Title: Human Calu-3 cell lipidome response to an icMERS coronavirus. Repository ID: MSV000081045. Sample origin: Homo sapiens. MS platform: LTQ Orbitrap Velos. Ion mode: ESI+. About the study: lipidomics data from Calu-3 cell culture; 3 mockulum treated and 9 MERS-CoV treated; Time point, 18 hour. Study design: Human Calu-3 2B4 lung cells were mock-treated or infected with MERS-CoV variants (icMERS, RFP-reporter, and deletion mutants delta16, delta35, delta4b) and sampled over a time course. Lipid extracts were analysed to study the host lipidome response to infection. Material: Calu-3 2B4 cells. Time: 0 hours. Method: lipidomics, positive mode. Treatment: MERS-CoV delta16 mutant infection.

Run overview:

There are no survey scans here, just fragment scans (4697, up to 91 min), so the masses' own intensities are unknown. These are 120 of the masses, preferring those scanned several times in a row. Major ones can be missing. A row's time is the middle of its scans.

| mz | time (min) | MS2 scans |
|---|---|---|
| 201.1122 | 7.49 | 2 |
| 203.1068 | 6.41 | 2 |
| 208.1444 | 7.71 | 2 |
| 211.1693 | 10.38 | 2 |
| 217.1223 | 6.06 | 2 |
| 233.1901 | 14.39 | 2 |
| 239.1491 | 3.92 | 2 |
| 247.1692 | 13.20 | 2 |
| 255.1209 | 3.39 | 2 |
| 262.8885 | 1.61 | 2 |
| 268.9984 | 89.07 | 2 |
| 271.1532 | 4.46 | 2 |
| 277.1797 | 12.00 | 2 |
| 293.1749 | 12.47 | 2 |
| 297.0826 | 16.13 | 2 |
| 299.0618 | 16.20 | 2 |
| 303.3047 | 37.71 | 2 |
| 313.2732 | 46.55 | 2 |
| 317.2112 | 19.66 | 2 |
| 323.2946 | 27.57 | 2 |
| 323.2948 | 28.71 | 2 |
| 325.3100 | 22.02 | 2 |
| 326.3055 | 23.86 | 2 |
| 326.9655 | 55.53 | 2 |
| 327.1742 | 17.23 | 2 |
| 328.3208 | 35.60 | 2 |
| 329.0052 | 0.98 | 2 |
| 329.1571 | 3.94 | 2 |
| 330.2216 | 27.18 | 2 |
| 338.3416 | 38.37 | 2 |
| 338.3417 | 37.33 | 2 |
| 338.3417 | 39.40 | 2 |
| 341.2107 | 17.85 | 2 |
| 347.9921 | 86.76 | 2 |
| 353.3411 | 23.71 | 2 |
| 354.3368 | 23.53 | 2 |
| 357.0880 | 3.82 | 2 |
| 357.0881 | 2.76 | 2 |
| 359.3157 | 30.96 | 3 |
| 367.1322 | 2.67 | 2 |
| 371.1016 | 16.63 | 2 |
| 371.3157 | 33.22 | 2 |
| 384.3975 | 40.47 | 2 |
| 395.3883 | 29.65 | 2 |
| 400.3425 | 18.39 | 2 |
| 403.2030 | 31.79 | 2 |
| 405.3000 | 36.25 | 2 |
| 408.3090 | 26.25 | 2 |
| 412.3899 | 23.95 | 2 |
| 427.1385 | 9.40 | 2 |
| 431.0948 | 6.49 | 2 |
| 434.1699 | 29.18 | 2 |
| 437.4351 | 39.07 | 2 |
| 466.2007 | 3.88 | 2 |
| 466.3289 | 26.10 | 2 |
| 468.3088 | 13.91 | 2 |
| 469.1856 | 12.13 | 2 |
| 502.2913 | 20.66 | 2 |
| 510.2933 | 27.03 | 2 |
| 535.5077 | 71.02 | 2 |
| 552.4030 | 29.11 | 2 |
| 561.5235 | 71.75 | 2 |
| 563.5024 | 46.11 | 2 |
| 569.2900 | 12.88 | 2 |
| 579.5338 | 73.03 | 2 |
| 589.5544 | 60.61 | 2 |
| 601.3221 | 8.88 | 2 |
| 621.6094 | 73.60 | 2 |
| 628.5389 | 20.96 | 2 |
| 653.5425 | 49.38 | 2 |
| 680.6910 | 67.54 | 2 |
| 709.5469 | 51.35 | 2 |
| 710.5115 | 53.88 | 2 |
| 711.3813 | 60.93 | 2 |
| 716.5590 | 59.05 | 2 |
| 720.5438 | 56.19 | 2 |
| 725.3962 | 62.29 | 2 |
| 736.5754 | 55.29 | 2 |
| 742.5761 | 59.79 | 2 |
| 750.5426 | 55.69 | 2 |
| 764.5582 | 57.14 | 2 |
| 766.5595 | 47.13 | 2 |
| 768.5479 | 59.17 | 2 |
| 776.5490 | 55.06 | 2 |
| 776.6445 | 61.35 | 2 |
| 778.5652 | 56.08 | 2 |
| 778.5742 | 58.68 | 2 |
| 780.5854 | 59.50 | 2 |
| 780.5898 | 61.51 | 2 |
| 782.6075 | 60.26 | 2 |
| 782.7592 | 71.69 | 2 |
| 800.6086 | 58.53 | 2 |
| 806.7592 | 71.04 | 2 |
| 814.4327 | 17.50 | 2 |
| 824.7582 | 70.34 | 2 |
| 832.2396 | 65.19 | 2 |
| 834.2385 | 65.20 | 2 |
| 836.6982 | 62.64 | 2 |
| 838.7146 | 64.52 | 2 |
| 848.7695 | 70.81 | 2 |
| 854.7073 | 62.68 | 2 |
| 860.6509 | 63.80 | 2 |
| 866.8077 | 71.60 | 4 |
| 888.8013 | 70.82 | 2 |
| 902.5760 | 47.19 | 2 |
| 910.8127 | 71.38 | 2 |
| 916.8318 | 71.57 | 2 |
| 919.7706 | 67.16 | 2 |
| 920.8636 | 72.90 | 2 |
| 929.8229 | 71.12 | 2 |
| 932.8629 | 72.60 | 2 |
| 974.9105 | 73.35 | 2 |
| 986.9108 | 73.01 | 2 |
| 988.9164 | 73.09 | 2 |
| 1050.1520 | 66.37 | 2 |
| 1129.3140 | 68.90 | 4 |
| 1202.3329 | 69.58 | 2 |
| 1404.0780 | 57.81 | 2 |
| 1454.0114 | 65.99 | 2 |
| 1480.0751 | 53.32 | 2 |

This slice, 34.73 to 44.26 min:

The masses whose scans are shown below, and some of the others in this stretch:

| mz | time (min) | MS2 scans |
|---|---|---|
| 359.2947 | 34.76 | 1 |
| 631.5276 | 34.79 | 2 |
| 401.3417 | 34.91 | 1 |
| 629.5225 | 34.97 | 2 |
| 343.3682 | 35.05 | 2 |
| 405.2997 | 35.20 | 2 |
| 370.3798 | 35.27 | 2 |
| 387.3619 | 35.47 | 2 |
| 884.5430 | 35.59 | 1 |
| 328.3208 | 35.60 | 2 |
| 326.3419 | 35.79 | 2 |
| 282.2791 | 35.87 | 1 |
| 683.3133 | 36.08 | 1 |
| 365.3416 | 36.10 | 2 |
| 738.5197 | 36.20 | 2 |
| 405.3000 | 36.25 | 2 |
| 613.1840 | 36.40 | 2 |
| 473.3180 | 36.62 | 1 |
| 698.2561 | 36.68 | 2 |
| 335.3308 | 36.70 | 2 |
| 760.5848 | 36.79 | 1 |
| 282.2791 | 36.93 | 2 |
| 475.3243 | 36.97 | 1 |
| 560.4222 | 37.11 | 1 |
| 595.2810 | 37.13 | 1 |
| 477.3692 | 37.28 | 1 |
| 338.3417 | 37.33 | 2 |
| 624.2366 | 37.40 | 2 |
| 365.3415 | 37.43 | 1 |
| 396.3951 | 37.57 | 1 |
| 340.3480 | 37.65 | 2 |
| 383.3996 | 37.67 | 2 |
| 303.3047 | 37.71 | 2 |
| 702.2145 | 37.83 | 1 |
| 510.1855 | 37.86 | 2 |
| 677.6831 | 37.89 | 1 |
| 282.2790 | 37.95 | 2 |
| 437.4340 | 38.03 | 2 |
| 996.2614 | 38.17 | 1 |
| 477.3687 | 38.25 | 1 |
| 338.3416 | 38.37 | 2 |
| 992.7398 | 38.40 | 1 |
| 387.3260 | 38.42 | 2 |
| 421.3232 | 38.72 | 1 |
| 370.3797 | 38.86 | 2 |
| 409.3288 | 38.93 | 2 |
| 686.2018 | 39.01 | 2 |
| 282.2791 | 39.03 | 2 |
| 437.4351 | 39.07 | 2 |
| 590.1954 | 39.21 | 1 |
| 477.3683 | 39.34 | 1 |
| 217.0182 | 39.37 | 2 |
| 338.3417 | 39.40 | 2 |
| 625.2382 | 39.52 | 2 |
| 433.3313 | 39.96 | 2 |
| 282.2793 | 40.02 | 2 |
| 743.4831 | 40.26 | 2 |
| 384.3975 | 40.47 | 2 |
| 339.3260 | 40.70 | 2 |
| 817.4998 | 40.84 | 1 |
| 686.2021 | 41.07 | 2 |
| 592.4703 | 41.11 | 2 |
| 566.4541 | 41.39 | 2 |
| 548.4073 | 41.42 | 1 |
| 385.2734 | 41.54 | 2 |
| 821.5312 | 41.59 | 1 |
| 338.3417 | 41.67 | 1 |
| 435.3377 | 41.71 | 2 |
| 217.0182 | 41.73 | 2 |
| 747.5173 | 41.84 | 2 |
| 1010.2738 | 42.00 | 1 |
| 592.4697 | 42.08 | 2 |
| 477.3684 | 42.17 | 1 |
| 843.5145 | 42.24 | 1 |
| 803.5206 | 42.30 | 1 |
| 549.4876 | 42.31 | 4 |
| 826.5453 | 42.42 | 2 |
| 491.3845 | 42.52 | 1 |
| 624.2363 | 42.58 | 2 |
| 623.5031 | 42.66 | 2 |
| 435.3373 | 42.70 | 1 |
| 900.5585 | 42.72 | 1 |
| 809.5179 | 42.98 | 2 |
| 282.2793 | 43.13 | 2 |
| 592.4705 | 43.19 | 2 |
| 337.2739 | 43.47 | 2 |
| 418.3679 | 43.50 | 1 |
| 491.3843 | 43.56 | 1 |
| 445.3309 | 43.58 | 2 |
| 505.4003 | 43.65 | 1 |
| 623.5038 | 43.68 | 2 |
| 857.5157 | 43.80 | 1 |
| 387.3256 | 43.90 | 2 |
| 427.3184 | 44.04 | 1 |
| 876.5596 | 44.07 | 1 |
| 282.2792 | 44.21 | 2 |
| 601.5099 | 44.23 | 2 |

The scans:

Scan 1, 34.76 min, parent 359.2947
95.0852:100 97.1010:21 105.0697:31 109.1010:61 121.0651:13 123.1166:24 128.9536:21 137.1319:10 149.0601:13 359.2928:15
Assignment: Ion formula C24H39O2+; adduct and structure open.
Peaks:
95.0852 C7H11+
97.1010 C7H13+
105.0697 C8H9+
109.1010 C8H13+
121.0651 C8H9O+
123.1166 C9H15+
137.1319 C10H17+
149.0601 C9H9O2+
359.2928 precursor

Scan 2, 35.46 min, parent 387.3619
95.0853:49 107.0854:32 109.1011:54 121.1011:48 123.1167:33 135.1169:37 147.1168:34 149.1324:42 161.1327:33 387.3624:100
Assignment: Ion formula C27H47O+; adduct and structure open.
Possible structures for C27H46O [M+H]+ (probability):
CC(C)CCCC(C)C1CCC2C3CCC4CC(O)CCC4(C)C3=CCC12C, p=0.15
something else, p=0.85
Peaks:
95.0853 C7H11+
107.0854 C8H11+
109.1011 C8H13+
121.1011 C9H13+
123.1167 C9H15+
135.1169 C10H15+
147.1168 C11H15+
149.1324 C11H17+
161.1327 C12H17+
387.3624 precursor

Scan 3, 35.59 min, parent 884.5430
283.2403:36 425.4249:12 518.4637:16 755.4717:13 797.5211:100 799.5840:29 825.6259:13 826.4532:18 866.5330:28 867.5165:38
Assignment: Neutral losses: NH3 to 867.5165, H2O to 866.5330. No confident formula. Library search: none.

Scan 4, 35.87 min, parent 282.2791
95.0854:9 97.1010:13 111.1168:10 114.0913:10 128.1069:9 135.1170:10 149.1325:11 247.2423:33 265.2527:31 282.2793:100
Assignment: C18H35NO, seen as [M+H]+: FA 18:1 amide. Belongs to fatty acid amide.
Peaks:
95.0854 C7H11+
97.1010 C7H13+
111.1168 C8H15+
114.0913 C6H12NO+
128.1069 C7H14NO+
135.1170 C10H15+
149.1325 C11H17+
247.2423 C18H31+
265.2527 C18H33O+
282.2793 precursor

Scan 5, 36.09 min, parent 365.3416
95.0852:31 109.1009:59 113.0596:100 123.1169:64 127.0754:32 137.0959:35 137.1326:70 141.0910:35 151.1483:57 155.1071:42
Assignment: Ion formula C24H45O2+; adduct and structure open.
Peaks:
95.0852 C7H11+
109.1009 C8H13+
113.0596 C6H9O2+
123.1169 C9H15+
127.0754 C7H11O2+
137.0959 C9H13O+
137.1326 C10H17+
141.0910 C8H13O2+
151.1483 C11H19+
155.1071 C9H15O2+

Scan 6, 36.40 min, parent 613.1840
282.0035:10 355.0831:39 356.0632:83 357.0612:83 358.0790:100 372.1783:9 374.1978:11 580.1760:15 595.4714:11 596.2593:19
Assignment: Ranked ion formulas (unconfirmed): C30H33N2O10S+ 0.11. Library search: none.

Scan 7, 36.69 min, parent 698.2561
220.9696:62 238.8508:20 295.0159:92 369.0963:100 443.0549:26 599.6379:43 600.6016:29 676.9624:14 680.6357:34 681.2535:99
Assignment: Likely siloxane background ion. This scan alone may not settle the call.

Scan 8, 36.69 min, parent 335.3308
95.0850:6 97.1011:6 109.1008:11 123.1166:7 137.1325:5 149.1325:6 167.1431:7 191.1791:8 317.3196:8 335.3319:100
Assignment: Ion formula C23H43O+; adduct and structure open.
Possible structures for C23H42O [M+H]+ (probability):
2-[(Z)-hexadec-2-enyl]-3-[(Z)-pent-2-enyl]oxirane, CCC=CCC1OC1CC=CCCCCCCCCCCCCC, p=0.11
1-cyclopentyloctadec-9-en-1-one, CCCCCCCCC=CCCCCCCCC(=O)C1CCCC1, p=0.05
1-cyclobutyl-12-methyloctadec-9-en-1-one, CCCCCCC(C)CC=CCCCCCCCC(=O)C1CCC1, p=0.04
CCCCCC=CCC=CC(=O)CCCCCCCCCCCC (in silico), p=0.04
something else, p=0.76
Peaks:
95.0850 C7H11+
97.1011 C7H13+
109.1008 C8H13+
123.1166 C9H15+
137.1325 C10H17+
149.1325 C11H17+
167.1431 C11H19O+
191.1791 C14H23+
317.3196 C23H41+
335.3319 precursor

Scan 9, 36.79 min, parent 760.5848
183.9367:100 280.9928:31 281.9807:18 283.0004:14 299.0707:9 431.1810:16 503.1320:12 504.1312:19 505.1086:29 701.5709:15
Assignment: Ion formula probably C42H83NO8P+. Much of the strong signal is not assigned to this ion.

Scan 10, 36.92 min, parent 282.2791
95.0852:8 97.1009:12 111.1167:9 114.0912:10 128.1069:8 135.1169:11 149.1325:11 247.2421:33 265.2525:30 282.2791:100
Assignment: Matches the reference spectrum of FA 18:1 amide: C18H35NO, ion [M+H]+. Compound class: fatty acid amide.
Peaks:
95.0852 C7H11+
97.1009 C7H13+
111.1167 C8H15+
114.0912 C6H12NO+
128.1069 C7H14NO+
135.1169 C10H15+
149.1325 C11H17+
247.2421 C18H31+
265.2525 C18H33O+
282.2791 precursor

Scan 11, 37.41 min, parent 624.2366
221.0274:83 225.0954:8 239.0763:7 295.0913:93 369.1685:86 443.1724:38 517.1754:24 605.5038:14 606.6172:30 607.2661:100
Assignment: Likely siloxane background ion. This scan alone may not settle the call.

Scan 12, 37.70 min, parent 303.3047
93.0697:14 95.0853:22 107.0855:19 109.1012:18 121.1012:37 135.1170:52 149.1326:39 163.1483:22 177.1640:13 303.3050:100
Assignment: Ion formula C22H39+; adduct and structure open.
Possible structures for C22H38 [M+H]+ (probability):
CCC=CCC=CCC=CCC=CCCCCCCCCC (in silico), p=0.11
something else, p=0.89
Peaks:
93.0697 C7H9+
95.0853 C7H11+
107.0855 C8H11+
109.1012 C8H13+
121.1012 C9H13+
135.1170 C10H15+
149.1326 C11H17+
163.1483 C12H19+
177.1640 C13H21+
303.3050 precursor

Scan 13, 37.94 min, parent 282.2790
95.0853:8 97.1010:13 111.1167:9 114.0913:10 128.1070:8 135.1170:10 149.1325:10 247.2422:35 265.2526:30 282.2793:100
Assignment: [M+H]+ of FA 18:1 amide, C18H35NO; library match, given at the level the spectrum supports. Double-bond position and branching are not determined.
Peaks:
95.0853 C7H11+
97.1010 C7H13+
111.1167 C8H15+
114.0913 C6H12NO+
128.1070 C7H14NO+
135.1170 C10H15+
149.1325 C11H17+
247.2422 C18H31+
265.2526 C18H33O+
282.2793 precursor

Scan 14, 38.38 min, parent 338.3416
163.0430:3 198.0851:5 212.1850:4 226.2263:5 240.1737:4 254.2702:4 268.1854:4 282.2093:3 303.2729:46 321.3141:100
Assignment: Ion formula C22H44NO+; adduct and structure open.
Peaks:
321.3141 C22H41O+

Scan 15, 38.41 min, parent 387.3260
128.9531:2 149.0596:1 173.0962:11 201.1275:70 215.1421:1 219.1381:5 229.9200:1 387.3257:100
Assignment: Ion formula probably C26H43O2+.
Peaks:
173.0962 C12H13O+
201.1275 C14H17O+
219.1381 C14H19O2+
387.3257 precursor

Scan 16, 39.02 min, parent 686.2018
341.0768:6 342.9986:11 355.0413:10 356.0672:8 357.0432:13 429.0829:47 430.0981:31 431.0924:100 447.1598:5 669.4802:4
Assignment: Likely siloxane background ion. This scan alone may not settle the call.

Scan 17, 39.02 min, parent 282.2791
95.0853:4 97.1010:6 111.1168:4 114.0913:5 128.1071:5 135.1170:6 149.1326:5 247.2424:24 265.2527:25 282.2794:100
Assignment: A weak lead: FA 18:1 amide, C18H35NO, [M+H]+.
Peaks:
95.0853 C7H11+
97.1010 C7H13+
111.1168 C8H15+
114.0913 C6H12NO+
128.1071 C7H14NO+
135.1170 C10H15+
149.1326 C11H17+
247.2424 C18H31+
265.2527 C18H33O+
282.2794 precursor

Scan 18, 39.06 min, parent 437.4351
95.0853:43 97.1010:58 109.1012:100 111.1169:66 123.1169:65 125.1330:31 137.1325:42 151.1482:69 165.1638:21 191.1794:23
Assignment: C29H57O2+; most likely C29H56O2 as [M+H]+. No structure assigned.
Peaks:
95.0853 C7H11+
97.1010 C7H13+
109.1012 C8H13+
111.1169 C8H15+
123.1169 C9H15+
125.1330 C9H17+
137.1325 C10H17+
151.1482 C11H19+
165.1638 C12H21+
191.1794 C14H23+

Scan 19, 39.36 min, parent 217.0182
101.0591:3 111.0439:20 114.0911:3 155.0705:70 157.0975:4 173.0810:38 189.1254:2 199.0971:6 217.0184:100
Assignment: Low-mass fragments fit 111.0439 C6H7O2+. No confident formula. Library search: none.

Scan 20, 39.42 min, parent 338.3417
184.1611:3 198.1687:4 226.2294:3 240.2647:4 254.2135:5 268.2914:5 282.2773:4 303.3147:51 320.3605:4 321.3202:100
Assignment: Ion formula C22H44NO+; adduct and structure open. This scan alone may not settle the call.

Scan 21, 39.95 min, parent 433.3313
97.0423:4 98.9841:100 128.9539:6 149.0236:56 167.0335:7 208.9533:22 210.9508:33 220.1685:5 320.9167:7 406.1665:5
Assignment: Ion formula probably C27H45O4+. Much of the strong signal is not assigned to this ion.

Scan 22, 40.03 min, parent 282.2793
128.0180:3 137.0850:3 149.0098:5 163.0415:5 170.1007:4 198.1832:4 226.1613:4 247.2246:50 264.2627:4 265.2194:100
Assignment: Ion formula probably C18H36NO+. Much of the strong signal is not assigned to this ion.

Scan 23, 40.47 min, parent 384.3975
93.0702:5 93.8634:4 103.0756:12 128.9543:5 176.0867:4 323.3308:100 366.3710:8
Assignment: Low-mass fragments fit 103.0756 C5H11O2+, 93.0702 C7H9+. No confident formula. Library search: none.

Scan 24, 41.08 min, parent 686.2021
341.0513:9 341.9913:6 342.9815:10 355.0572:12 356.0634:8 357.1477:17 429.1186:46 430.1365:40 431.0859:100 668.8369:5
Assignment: Likely siloxane background ion. This scan alone may not settle the call.

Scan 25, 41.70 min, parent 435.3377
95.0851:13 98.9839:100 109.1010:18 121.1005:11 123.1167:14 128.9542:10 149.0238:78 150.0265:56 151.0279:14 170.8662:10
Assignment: Low-mass fragments fit 123.1167 C9H15+, 121.1005 C9H13+, 109.1010 C8H13+, 95.0851 C7H11+. No confident formula. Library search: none.

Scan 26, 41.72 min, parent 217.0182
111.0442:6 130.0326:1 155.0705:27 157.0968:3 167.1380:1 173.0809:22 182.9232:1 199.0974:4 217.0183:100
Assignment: Low-mass fragments fit 111.0442 C6H7O2+. No confident formula. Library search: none.

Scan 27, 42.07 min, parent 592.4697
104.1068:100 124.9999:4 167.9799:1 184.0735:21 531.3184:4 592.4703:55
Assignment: C32H67NO6P+; most likely C32H66NO6P as [M+H]+. No structure assigned.
Peaks:
104.1068 C5H14NO+
184.0735 C5H15NO4P+
592.4703 precursor

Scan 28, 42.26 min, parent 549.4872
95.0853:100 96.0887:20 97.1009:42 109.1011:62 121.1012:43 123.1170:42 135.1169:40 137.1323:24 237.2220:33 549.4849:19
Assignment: C35H65O4+; most likely C35H66O5 as [M+H-H2O]+. No structure assigned.
Peaks:
95.0853 C7H11+
97.1009 C7H13+
109.1011 C8H13+
121.1012 C9H13+
123.1170 C9H15+
135.1169 C10H15+
137.1323 C10H17+
237.2220 C16H29O+
549.4849 precursor

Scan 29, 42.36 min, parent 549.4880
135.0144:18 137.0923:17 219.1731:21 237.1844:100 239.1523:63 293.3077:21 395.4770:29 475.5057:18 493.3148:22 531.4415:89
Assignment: Ion formula probably C35H65O4+.

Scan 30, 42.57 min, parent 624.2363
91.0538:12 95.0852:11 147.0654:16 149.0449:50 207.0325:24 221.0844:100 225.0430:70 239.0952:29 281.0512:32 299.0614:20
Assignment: Low-mass fragments fit 147.0654 C6H11O4+, 95.0852 C7H11+, 91.0538 C7H7+. No confident formula. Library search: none.

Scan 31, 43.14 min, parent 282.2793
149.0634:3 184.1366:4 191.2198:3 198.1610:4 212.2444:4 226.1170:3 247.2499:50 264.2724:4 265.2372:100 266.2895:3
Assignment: Ion formula C18H36NO+; adduct and structure open. This scan alone may not settle the call. Much of the strong signal is not assigned to this ion.

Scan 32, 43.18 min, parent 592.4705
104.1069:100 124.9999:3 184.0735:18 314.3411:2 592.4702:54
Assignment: C32H67NO6P+; most likely C32H66NO6P as [M+H]+. No structure assigned. Likely class: Glycerophospholipids.
Peaks:
104.1069 C5H14NO+
184.0735 C5H15NO4P+
592.4702 precursor

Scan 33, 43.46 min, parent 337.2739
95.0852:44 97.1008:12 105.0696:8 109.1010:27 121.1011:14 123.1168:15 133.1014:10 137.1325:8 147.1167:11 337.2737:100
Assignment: Likely the lipid MG 18:2 (C21H38O4, [M+H-H2O]+).
Peaks:
95.0852 C7H11+
97.1008 C7H13+
105.0696 C8H9+
109.1010 C8H13+
121.1011 C9H13+
123.1168 C9H15+
133.1014 C10H13+
137.1325 C10H17+
147.1167 C11H15+
337.2737 precursor

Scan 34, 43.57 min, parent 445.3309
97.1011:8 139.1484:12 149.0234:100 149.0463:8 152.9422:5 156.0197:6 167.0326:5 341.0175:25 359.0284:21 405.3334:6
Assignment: C28H45O4+; most likely C28H44O4 as [M+H]+. No structure assigned.
Possible structures for C28H44O4 [M+H]+ (probability):
CCCCCCC=CCCOC(=O)c1ccccc1C(=O)OCCCCCCCCCC (in silico), p=0.11
something else, p=0.89
Peaks:
97.1011 C7H13+
139.1484 C10H19+
149.0234 C8H5O3+

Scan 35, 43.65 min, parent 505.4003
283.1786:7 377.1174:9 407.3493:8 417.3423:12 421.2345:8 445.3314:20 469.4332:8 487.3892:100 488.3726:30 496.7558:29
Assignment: Ion formula C30H53N2O4+; adduct and structure open.
Peaks:
445.3314 C28H45O4+
487.3892 C30H51N2O3+
488.3726 C30H50NO4+

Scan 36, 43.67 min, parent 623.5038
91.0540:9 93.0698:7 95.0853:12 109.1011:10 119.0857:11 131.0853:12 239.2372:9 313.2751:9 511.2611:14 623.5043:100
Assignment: Ion formula C41H67O4+; adduct and structure open. Likely class: Glycerolipids.
Peaks:
91.0540 C7H7+
93.0698 C7H9+
95.0853 C7H11+
109.1011 C8H13+
119.0857 C9H11+
131.0853 C10H11+
239.2372 C16H31O+
313.2751 C19H37O3+
623.5043 precursor

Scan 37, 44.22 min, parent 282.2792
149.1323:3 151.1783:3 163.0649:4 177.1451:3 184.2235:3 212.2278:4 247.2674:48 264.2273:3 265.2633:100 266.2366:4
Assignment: Ion formula probably C18H36NO+. Much of the strong signal is not assigned to this ion.

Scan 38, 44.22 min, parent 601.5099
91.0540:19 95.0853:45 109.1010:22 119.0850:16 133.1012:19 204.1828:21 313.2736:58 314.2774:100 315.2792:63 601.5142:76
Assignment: Low-mass fragments fit 133.1012 C10H13+, 119.0850 C9H11+, 109.1010 C8H13+, 95.0853 C7H11+, 91.0540 C7H7+. Commonly read as 91.0540 (benzyl or tropylium), though other structures fit. No confident formula. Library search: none.

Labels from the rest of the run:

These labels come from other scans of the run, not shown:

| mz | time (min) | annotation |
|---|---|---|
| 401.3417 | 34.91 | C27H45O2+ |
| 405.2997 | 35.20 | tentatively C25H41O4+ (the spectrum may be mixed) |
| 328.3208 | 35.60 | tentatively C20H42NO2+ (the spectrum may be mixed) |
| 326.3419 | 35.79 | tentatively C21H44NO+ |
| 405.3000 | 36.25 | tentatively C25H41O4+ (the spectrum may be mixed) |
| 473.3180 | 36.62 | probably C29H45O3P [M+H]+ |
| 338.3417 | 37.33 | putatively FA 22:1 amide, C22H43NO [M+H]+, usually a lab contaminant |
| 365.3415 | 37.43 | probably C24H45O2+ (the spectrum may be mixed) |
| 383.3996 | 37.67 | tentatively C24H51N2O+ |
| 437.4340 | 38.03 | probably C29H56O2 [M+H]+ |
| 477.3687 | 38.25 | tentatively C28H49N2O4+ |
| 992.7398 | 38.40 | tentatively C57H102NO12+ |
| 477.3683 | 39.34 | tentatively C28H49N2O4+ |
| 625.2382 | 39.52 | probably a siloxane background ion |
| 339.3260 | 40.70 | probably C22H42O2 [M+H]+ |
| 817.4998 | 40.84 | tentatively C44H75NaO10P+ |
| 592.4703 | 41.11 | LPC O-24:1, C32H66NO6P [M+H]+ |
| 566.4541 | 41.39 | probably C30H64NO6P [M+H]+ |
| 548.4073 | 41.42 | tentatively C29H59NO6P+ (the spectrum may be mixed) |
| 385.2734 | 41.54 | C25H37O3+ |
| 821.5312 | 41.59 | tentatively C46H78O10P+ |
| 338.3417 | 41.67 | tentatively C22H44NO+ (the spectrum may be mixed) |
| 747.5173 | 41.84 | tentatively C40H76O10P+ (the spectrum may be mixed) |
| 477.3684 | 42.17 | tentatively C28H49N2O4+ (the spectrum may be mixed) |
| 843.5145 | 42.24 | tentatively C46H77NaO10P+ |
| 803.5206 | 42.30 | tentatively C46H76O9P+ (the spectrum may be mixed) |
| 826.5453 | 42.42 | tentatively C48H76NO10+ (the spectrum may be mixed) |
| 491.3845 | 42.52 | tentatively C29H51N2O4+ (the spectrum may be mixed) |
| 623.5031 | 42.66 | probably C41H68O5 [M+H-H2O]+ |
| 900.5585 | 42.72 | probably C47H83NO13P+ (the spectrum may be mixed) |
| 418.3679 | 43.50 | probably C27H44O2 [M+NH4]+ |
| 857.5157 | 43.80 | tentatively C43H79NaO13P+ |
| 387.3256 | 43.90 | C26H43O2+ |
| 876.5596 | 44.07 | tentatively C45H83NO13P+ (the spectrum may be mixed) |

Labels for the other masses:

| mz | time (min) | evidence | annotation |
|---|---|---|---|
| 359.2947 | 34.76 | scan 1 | C24H39O2+ |
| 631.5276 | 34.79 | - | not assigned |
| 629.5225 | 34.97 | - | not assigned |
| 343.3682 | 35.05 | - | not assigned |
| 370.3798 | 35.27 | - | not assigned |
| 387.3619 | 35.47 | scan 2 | C27H47O+ |
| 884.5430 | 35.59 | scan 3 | not assigned |
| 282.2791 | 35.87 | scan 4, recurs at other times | putatively FA 18:1 amide, C18H35NO [M+H]+, usually a lab contaminant (perhaps background, or a peak's tail) |
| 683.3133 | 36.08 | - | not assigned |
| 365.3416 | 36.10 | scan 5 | C24H45O2+ |
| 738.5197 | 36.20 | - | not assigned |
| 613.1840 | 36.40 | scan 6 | not assigned |
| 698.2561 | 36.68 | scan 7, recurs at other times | probably a siloxane background ion (perhaps background, or a peak's tail) |
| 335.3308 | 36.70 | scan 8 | C23H43O+ |
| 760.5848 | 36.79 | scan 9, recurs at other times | tentatively C42H83NO8P+ (the spectrum may be mixed) (perhaps background, or a peak's tail) |
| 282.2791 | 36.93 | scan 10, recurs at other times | putatively FA 18:1 amide, C18H35NO [M+H]+, usually a lab contaminant (perhaps background, or a peak's tail) |
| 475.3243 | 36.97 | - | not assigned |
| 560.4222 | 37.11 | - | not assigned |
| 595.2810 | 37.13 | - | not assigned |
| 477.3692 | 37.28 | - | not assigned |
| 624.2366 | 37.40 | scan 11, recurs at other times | probably a siloxane background ion (perhaps background, or a peak's tail) |
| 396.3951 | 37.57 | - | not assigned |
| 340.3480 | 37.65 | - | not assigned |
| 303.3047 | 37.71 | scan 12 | C22H39+ |
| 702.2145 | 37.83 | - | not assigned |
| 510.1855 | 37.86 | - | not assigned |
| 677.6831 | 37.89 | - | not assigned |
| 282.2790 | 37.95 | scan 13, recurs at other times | putatively FA 18:1 amide, C18H35NO [M+H]+, usually a lab contaminant (perhaps background, or a peak's tail) |
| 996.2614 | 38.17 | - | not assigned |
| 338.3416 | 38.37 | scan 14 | C22H44NO+ |
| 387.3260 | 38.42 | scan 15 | tentatively C26H43O2+ |
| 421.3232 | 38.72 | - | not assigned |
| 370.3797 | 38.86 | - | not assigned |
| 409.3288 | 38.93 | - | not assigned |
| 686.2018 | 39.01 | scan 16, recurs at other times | probably a siloxane background ion (perhaps background, or a peak's tail) |
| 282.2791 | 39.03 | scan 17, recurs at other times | tentatively FA 18:1 amide, C18H35NO [M+H]+, usually a lab contaminant (perhaps background, or a peak's tail) |
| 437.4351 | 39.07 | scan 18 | probably C29H56O2 [M+H]+ |
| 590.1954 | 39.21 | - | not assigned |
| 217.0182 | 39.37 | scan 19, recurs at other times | not assigned (perhaps background, or a peak's tail) |
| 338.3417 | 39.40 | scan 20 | probably C22H44NO+ |
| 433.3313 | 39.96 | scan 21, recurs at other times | tentatively C27H45O4+ (the spectrum may be mixed) (perhaps background, or a peak's tail) |
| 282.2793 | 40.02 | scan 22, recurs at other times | tentatively C18H36NO+ (the spectrum may be mixed) (perhaps background, or a peak's tail) |
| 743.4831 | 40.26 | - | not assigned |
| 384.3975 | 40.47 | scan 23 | not assigned |
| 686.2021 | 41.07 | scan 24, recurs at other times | probably a siloxane background ion (perhaps background, or a peak's tail) |
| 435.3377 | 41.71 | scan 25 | not assigned |
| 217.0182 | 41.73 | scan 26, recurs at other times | not assigned (perhaps background, or a peak's tail) |
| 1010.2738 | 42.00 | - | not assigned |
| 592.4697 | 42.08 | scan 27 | probably C32H66NO6P [M+H]+ |
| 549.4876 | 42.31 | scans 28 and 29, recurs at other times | probably C35H66O5 [M+H-H2O]+ (perhaps background, or a peak's tail) |
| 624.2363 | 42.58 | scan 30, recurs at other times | not assigned (perhaps background, or a peak's tail) |
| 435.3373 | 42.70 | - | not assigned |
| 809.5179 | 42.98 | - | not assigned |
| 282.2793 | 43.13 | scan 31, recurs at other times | probably C18H36NO+ (the spectrum may be mixed) (perhaps background, or a peak's tail) |
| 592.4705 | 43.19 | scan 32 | probably C32H66NO6P [M+H]+ |
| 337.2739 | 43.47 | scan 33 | likely MG 18:2, C21H38O4 [M+H-H2O]+ |
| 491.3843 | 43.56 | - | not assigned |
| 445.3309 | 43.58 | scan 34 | probably C28H44O4 [M+H]+ |
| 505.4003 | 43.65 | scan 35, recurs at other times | C30H53N2O4+ (perhaps background, or a peak's tail) |
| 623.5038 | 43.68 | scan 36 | C41H67O4+ |
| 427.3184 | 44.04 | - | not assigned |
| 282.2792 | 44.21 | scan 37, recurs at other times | tentatively C18H36NO+ (the spectrum may be mixed) (perhaps background, or a peak's tail) |
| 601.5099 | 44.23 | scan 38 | not assigned |